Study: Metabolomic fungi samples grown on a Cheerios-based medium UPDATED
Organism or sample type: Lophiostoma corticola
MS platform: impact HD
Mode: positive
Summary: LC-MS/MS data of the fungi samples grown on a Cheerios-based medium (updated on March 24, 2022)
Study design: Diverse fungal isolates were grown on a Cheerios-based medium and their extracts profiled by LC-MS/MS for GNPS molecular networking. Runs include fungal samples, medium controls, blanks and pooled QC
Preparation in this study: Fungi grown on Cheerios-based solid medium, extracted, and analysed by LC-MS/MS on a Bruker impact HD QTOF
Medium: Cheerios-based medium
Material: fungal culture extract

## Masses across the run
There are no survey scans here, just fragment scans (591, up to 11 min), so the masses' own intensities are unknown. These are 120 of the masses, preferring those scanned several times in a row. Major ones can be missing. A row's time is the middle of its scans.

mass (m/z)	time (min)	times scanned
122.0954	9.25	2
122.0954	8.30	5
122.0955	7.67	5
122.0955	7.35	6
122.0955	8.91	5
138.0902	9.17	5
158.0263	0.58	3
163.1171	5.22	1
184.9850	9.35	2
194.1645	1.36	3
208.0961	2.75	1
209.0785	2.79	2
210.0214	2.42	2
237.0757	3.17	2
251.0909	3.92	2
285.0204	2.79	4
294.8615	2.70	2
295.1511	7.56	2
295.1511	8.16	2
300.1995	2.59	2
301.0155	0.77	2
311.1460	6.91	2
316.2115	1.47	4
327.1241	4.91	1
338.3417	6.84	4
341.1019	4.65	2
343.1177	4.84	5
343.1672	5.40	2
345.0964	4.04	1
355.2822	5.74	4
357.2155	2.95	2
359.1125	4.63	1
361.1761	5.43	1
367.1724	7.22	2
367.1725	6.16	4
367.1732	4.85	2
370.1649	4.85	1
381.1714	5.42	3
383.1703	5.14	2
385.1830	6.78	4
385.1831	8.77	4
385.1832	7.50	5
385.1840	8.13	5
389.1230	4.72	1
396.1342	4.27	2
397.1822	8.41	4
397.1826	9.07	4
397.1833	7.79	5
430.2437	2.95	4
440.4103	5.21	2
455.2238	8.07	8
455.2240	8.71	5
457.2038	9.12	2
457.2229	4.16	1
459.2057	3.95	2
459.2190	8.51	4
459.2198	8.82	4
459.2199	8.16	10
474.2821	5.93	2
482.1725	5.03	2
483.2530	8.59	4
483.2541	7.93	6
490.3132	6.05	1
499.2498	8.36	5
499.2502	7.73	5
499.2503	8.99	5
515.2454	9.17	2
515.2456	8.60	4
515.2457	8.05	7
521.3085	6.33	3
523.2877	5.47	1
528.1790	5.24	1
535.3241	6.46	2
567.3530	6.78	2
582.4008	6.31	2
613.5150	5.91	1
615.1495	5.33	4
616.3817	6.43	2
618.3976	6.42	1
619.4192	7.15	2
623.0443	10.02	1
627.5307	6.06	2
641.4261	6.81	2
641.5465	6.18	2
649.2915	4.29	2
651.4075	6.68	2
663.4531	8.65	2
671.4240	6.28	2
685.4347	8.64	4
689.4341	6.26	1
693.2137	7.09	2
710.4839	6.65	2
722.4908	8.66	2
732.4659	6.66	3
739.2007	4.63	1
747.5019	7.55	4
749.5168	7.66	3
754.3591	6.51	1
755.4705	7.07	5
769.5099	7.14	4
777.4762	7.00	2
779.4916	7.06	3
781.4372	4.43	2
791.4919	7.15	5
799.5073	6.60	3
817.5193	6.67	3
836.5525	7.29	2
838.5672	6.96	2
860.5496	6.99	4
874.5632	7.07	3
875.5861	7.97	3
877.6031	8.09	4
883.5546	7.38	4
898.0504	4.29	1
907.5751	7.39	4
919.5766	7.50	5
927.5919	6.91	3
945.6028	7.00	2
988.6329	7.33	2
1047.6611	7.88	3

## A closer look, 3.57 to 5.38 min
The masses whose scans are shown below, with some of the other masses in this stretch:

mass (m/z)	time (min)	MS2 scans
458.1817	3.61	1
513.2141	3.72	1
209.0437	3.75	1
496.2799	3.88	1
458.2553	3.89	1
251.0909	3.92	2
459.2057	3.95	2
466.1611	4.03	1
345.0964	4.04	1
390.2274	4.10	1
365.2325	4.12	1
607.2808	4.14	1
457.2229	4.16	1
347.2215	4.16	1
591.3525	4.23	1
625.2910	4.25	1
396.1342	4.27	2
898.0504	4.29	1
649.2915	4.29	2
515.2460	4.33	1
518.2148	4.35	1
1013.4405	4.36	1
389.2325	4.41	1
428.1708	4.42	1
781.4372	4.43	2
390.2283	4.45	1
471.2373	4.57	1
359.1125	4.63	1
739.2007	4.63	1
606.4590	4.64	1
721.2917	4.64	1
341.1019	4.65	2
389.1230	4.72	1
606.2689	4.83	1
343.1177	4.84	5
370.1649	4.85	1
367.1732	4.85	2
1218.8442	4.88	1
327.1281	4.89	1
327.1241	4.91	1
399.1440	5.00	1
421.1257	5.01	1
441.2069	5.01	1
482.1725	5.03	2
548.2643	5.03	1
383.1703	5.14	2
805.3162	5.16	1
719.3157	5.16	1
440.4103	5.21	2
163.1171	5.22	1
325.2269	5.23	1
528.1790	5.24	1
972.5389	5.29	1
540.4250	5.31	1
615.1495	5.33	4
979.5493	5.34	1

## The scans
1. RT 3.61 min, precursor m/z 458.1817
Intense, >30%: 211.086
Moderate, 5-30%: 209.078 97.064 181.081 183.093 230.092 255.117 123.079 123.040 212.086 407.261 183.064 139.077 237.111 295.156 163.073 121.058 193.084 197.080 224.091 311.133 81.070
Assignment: Ion C25H24N5O4+, likely [M+H]+ of C25H23N5O4; structure open. Class: Diazanaphthalenes. A better scan would help confirm this.
Assigned peaks: 81.070 C6H9+; 97.064 C6H9O+; 183.064 C9H11O4+; 197.080 C10H13O4+; 209.078 C9H11N3O3+•; 211.086 C13H11N2O+; 230.092 C12H12N3O2+; 255.117 C20H15+
Candidates for C25H23N5O4 [M+H]+, with the chance of each: CC1NC(=O)C(CC2(O)c3ccccc3N3C(=O)C4(CC4)NC32)n2c1nc1ccccc1c2=O (in silico) (0.12); other (0.88)

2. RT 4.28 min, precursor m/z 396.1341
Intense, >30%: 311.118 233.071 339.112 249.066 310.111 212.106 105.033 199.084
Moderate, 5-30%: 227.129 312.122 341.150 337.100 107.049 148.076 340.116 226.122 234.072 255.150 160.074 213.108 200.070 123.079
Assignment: Low-mass fragments fit 107.049 C7H7O+. No confident formula. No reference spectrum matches.

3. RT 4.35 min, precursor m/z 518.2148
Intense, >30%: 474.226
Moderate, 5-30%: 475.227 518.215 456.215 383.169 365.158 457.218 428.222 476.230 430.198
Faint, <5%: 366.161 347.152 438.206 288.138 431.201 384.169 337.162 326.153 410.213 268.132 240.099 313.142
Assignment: Best ion formula, uncertain: C28H33NNaO7+. A better scan would help confirm this.

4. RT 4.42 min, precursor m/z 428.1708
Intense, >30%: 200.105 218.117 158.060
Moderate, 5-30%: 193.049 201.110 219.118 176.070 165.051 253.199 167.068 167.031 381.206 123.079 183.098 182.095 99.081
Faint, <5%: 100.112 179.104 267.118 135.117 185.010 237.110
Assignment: Ion C23H26NO7+, likely [M+H]+ of C23H25NO7; structure open.
Assigned peaks: 99.081 C6H11O+; 100.112 C6H14N+; 123.079 C8H11O+; 135.117 C10H15+; 158.060 C10H8NO+; 176.070 C10H10NO2+; 182.095 C13H12N+; 193.049 C10H9O4+; 200.105 C13H14NO+; 218.117 C13H16NO2+; 237.110 C13H17O4+
Candidates for C23H25NO7 [M+H]+, with the chance of each: CC1CCCC(Nc2ccccc2C(=O)O)CC(=O)c2c(O)cc(O)cc2CC(=O)O1 (in silico) (0.18); other (0.82)

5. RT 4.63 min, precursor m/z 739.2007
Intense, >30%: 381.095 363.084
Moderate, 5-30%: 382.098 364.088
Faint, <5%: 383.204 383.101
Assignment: Ranked ion formulas (unconfirmed): C40H35O14+ 0.38. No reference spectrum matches.

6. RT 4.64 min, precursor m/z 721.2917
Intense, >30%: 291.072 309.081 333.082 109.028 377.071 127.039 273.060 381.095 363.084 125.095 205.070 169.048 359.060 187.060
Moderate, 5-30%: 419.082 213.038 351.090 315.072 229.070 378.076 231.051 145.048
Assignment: Best ion formula, uncertain: C32H49O18+.
Assigned peaks: 109.028 C6H5O2+; 125.095 C8H13O+; 127.039 C6H7O3+; 145.048 C6H9O4+; 169.048 C8H9O4+; 205.070 C8H13O6+; 213.038 C9H9O6+; 229.070 C10H13O6+; 273.060 C11H13O8+; 309.081 C11H17O10+; 351.090 C13H19O11+; 359.060 C14H15O11+; 363.084 C21H15O6+; 377.071 C14H17O12+; 381.095 C21H17O7+

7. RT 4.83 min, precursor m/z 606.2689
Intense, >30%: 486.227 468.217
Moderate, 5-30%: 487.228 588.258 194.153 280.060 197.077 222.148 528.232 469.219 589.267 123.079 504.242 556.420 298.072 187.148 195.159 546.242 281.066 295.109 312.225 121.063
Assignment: Mass differences fit H2O to 588.258. No confident formula. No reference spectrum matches.

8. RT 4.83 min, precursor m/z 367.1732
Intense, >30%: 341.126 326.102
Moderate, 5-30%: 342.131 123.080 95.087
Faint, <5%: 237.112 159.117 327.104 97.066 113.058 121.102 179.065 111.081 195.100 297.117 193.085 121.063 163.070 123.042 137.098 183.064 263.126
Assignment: Best ion formula, uncertain: C17H28NaO7+. This spectrum alone may not be enough to confirm it. Much of the strong signal is not assigned to this ion.

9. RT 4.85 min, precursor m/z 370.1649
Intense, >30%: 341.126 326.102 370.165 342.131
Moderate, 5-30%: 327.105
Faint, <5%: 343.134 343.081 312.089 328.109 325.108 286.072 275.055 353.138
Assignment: Ion C21H24NO5+, likely [M+H]+ of C21H23NO5; structure open.
Assigned peaks: 326.102 C18H16NO5+ loss of C3H8; 341.126 C19H19NO5+•; 370.165 C21H24NO5+ (precursor)

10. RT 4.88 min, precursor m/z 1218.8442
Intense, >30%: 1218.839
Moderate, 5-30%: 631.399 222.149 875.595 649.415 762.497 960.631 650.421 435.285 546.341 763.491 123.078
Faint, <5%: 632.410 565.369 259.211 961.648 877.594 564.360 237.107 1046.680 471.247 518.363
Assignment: Tentatively Leucinostatin A, CCC(=O)CC(O)CC(C)CC(NC(=O)C1CC(C)CN1C(=O)C=CC(C)CC)C(=O)NC(C(=O)NC(C)(C)C(=O)NC(CC(C)C)C(=O)NC(CC(C)C)C(=O)NC(C)(C)C(=O)NC(C)(C)C(=O)NCCC(=O)NC(C)CN(C)C)C(O)C(C)C or a related isomer (C62H111N11O13, [M+H]+). Class: Peptidomimetics.
Assigned peaks: 123.078 C6H9N3+•; 237.107 C8H17N2O6+; 259.211 C12H27N4O2+; 518.363 C23H48N7O6+; 961.648 C46H89N8O13+; 1046.680 C53H92N9O12+; 1218.839 C62H112N11O13+ (precursor)

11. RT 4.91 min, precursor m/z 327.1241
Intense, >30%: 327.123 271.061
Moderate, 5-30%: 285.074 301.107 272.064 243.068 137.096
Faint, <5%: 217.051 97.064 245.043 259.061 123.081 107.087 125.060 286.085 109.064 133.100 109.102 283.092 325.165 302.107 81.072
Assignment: Mass differences fit C4H8 to 271.061. Low-mass fragments fit 137.096 C9H13O+. No confident formula. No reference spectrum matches.

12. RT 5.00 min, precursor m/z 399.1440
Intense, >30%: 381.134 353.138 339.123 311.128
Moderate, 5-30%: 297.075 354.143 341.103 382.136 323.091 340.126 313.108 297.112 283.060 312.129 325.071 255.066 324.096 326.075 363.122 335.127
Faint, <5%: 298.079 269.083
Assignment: Ion C22H23O7+, likely [M+H]+ of C22H22O7; structure open.
Assigned peaks: 297.075 C17H13O5+; 297.112 C18H17O4+; 311.128 C19H19O4+ loss of C3H4O3; 323.091 C19H15O5+ loss of C3H8O2; 325.071 C18H13O6+ loss of C4H10O; 335.127 C21H19O4+ loss of CH2O2 + H2O; 339.123 C20H19O5+ loss of C2H4O2; 353.138 C21H21O5+ loss of CH2O2; 363.122 C22H19O5+ loss of 2 H2O

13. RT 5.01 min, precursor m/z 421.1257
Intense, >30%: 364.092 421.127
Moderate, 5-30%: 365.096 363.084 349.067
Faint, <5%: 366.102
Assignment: Comes out with scan 12, and together they fit one molecule, C22H22O7, as [M+H]+ there and [M+Na]+ here. The ion is then C22H22NaO7+.

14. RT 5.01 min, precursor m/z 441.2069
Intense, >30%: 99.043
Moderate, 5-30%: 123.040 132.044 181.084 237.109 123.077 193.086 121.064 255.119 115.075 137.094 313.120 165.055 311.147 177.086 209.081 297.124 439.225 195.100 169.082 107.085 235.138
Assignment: Low-mass fragments fit 115.075 C6H11O2+, 107.085 C8H11+. No confident formula. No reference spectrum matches.

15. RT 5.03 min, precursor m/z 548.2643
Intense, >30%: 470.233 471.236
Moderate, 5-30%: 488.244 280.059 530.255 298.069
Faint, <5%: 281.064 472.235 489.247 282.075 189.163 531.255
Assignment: Ranked ion formulas (unconfirmed): C24H42N3O9S+ 0.11. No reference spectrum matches.

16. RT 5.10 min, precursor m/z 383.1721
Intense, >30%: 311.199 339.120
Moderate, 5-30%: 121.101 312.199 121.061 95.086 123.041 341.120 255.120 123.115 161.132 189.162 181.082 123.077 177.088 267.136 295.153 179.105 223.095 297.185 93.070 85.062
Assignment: Low-mass fragments fit 161.132 C12H17+, 121.101 C9H13+, 95.086 C7H11+, 93.070 C7H9+. No confident formula. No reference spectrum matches.

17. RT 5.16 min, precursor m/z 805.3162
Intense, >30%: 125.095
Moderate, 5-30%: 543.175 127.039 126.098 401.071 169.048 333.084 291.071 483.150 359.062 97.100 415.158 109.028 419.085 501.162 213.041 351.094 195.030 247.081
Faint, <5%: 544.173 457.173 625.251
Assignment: Low-mass fragments fit 127.039 C6H7O3+, 109.028 C6H5O2+. No confident formula. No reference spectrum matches.

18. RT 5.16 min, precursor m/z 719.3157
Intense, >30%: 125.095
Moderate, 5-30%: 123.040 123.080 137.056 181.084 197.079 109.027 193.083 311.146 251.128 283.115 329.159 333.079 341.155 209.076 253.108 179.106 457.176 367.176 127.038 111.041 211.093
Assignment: Low-mass fragments fit 127.038 C6H7O3+, 123.080 C8H11O+. No confident formula. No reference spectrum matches.

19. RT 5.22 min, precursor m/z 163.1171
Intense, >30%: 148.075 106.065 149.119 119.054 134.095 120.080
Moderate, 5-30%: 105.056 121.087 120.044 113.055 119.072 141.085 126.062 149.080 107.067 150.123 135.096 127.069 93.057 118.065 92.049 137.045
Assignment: No confident formula. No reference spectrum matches.

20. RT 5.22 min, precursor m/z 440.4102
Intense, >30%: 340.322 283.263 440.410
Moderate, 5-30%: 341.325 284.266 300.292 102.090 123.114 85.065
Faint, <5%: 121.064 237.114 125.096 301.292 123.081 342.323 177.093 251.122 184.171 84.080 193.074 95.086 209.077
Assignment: Best ion formula, uncertain: C27H54NO3+. A better scan would help confirm this.

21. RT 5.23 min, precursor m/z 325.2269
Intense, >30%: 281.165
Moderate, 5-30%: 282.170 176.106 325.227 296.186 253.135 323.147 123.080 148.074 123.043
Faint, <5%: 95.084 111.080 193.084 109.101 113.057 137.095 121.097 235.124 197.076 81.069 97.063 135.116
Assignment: Best ion formula, uncertain: C21H29N2O+. A better scan would help confirm this.
Assigned peaks: 95.084 C7H11+; 111.080 C7H11O+; 123.080 C8H11O+; 176.106 C11H14NO+; 281.165 C18H21N2O+ loss of C3H8; 325.227 C21H29N2O+ (precursor)

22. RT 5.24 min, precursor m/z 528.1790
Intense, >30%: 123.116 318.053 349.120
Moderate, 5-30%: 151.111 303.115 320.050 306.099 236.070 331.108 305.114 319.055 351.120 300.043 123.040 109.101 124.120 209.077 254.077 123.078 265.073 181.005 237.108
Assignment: Low-mass fragments fit 151.111 C10H15O+, 123.116 C9H15+, 109.101 C8H13+. No confident formula. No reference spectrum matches.

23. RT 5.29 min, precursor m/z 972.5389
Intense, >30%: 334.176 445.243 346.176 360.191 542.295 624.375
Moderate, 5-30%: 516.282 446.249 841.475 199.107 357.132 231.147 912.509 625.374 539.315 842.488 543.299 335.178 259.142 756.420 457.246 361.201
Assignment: No confident formula. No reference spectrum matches.

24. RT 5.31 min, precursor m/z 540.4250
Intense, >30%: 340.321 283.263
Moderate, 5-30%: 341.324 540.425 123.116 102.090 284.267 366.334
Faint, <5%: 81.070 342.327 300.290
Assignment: Ion C31H58NO6+, likely [M+H]+ of C31H57NO6; structure open.

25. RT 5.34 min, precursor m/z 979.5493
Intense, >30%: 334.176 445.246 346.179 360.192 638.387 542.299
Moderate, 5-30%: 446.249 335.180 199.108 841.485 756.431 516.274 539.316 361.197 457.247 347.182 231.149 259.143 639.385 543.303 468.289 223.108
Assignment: No confident formula. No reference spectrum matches.

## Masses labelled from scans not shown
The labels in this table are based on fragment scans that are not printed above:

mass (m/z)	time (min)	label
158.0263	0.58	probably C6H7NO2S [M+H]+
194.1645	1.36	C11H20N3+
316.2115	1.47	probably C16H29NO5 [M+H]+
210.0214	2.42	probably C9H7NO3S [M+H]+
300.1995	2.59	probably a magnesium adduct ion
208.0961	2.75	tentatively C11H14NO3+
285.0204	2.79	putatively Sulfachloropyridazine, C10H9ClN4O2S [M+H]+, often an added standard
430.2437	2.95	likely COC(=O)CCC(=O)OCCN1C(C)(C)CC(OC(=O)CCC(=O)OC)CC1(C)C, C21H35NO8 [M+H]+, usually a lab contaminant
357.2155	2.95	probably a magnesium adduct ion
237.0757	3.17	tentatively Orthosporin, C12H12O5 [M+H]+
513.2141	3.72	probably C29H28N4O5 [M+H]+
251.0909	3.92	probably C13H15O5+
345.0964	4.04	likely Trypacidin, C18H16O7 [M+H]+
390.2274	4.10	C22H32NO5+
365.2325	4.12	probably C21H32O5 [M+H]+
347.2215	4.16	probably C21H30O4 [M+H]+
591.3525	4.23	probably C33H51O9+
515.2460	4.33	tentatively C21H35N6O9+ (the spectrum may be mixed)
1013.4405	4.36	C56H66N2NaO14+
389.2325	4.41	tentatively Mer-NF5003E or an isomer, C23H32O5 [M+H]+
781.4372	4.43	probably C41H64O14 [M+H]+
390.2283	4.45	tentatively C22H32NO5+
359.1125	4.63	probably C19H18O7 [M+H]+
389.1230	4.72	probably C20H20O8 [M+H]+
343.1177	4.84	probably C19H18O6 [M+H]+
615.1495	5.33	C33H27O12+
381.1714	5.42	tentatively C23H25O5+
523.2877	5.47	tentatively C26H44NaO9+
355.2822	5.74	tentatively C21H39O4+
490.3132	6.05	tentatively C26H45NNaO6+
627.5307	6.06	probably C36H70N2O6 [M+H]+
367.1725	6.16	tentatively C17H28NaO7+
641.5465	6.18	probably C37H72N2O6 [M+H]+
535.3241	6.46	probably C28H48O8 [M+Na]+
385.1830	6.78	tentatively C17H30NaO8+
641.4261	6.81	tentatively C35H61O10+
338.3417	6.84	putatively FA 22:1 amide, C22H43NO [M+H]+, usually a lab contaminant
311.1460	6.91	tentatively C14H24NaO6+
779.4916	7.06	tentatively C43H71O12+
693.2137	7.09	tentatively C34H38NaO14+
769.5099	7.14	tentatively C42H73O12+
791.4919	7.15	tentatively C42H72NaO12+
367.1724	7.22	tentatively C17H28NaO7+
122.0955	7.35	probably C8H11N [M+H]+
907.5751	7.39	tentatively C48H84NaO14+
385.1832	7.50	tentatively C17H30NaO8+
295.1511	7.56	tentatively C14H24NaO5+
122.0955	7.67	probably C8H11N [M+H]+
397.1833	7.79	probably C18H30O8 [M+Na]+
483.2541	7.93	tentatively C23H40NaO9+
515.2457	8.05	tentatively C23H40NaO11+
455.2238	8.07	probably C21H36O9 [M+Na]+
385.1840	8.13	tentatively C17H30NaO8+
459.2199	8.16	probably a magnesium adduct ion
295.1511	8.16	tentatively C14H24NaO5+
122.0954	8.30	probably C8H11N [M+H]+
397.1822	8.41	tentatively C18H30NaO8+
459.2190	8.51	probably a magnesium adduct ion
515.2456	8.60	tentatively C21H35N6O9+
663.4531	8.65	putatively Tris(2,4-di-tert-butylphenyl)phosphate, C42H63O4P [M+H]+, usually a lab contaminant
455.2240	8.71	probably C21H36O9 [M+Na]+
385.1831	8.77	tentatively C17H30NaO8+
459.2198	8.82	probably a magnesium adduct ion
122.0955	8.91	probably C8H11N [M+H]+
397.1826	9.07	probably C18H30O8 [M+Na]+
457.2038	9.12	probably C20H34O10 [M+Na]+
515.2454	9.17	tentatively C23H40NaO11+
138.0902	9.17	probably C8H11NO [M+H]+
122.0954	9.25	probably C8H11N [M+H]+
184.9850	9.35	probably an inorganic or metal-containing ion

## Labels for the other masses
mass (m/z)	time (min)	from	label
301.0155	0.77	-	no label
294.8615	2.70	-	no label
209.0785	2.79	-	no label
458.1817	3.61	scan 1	probably C25H23N5O4 [M+H]+
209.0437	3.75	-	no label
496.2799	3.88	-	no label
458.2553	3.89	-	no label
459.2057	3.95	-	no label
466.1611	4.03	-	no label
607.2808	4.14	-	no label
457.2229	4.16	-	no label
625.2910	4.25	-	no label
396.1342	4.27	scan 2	no label
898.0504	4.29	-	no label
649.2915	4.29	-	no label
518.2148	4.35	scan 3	tentatively C28H33NNaO7+
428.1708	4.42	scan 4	probably C23H25NO7 [M+H]+
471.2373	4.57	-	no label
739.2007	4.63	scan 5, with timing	probably [2M+Na]+ of the molecule that gives 359.1125 (C19H18O7)
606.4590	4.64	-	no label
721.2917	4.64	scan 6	tentatively C32H49O18+
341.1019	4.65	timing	probably [M+H-H2O]+ of the molecule that gives 359.1125 (C19H18O7)
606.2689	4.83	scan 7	no label
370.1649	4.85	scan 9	probably C21H23NO5 [M+H]+
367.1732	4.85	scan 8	tentatively C17H28NaO7+ (the spectrum may be mixed)
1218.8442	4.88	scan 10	tentatively Leucinostatin A or an isomer, C62H111N11O13 [M+H]+
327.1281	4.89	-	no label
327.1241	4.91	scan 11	no label
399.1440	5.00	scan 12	probably C22H22O7 [M+H]+
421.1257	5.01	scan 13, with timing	probably [M+Na]+ of the molecule that gives 399.1440 (C22H22O7)
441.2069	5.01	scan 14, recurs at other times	no label (perhaps background, or a peak's tail)
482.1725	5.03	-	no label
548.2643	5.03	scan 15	no label
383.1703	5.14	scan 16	no label
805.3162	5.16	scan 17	no label
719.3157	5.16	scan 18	no label
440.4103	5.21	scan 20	tentatively C27H54NO3+
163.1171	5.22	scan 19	no label
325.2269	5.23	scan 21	tentatively C21H29N2O+
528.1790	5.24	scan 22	no label
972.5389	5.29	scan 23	no label
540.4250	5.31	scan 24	probably C31H57NO6 [M+H]+
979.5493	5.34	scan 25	no label
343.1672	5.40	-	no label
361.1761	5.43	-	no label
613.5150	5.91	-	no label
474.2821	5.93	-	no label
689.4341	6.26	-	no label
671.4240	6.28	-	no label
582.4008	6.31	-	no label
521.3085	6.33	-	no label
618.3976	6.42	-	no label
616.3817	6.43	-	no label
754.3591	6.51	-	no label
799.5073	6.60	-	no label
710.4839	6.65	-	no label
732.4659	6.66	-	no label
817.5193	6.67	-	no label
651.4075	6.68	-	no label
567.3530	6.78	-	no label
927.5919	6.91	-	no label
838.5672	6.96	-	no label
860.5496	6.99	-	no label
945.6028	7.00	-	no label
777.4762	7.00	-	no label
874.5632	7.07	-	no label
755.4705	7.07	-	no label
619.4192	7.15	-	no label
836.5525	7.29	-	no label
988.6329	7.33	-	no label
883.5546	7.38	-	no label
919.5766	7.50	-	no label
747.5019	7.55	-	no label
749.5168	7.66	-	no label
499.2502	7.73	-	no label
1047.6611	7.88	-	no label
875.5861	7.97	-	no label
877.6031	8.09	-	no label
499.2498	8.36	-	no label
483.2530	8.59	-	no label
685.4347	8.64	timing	probably [M+Na]+ of the molecule that gives 663.4531 (putatively Tris(2,4-di-tert-butylphenyl)phosphate), usually a lab contaminant
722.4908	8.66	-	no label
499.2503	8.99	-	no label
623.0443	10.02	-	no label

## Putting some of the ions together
- At 4.63 min, 3 masses probably come from one molecule, C19H18O7: 359.1125 [M+H]+, 341.1019 [M+H-H2O]+ and 739.2007 [2M+Na]+.
- At 5.00 min, 2 masses probably come from one molecule, C22H22O7: 399.1440 [M+H]+ and 421.1257 [M+Na]+.
- At 8.65 min, 2 masses probably come from one molecule, putatively Tris(2,4-di-tert-butylphenyl)phosphate (C42H63O4P), usually a lab contaminant: 663.4531 [M+H]+ and 685.4347 [M+Na]+.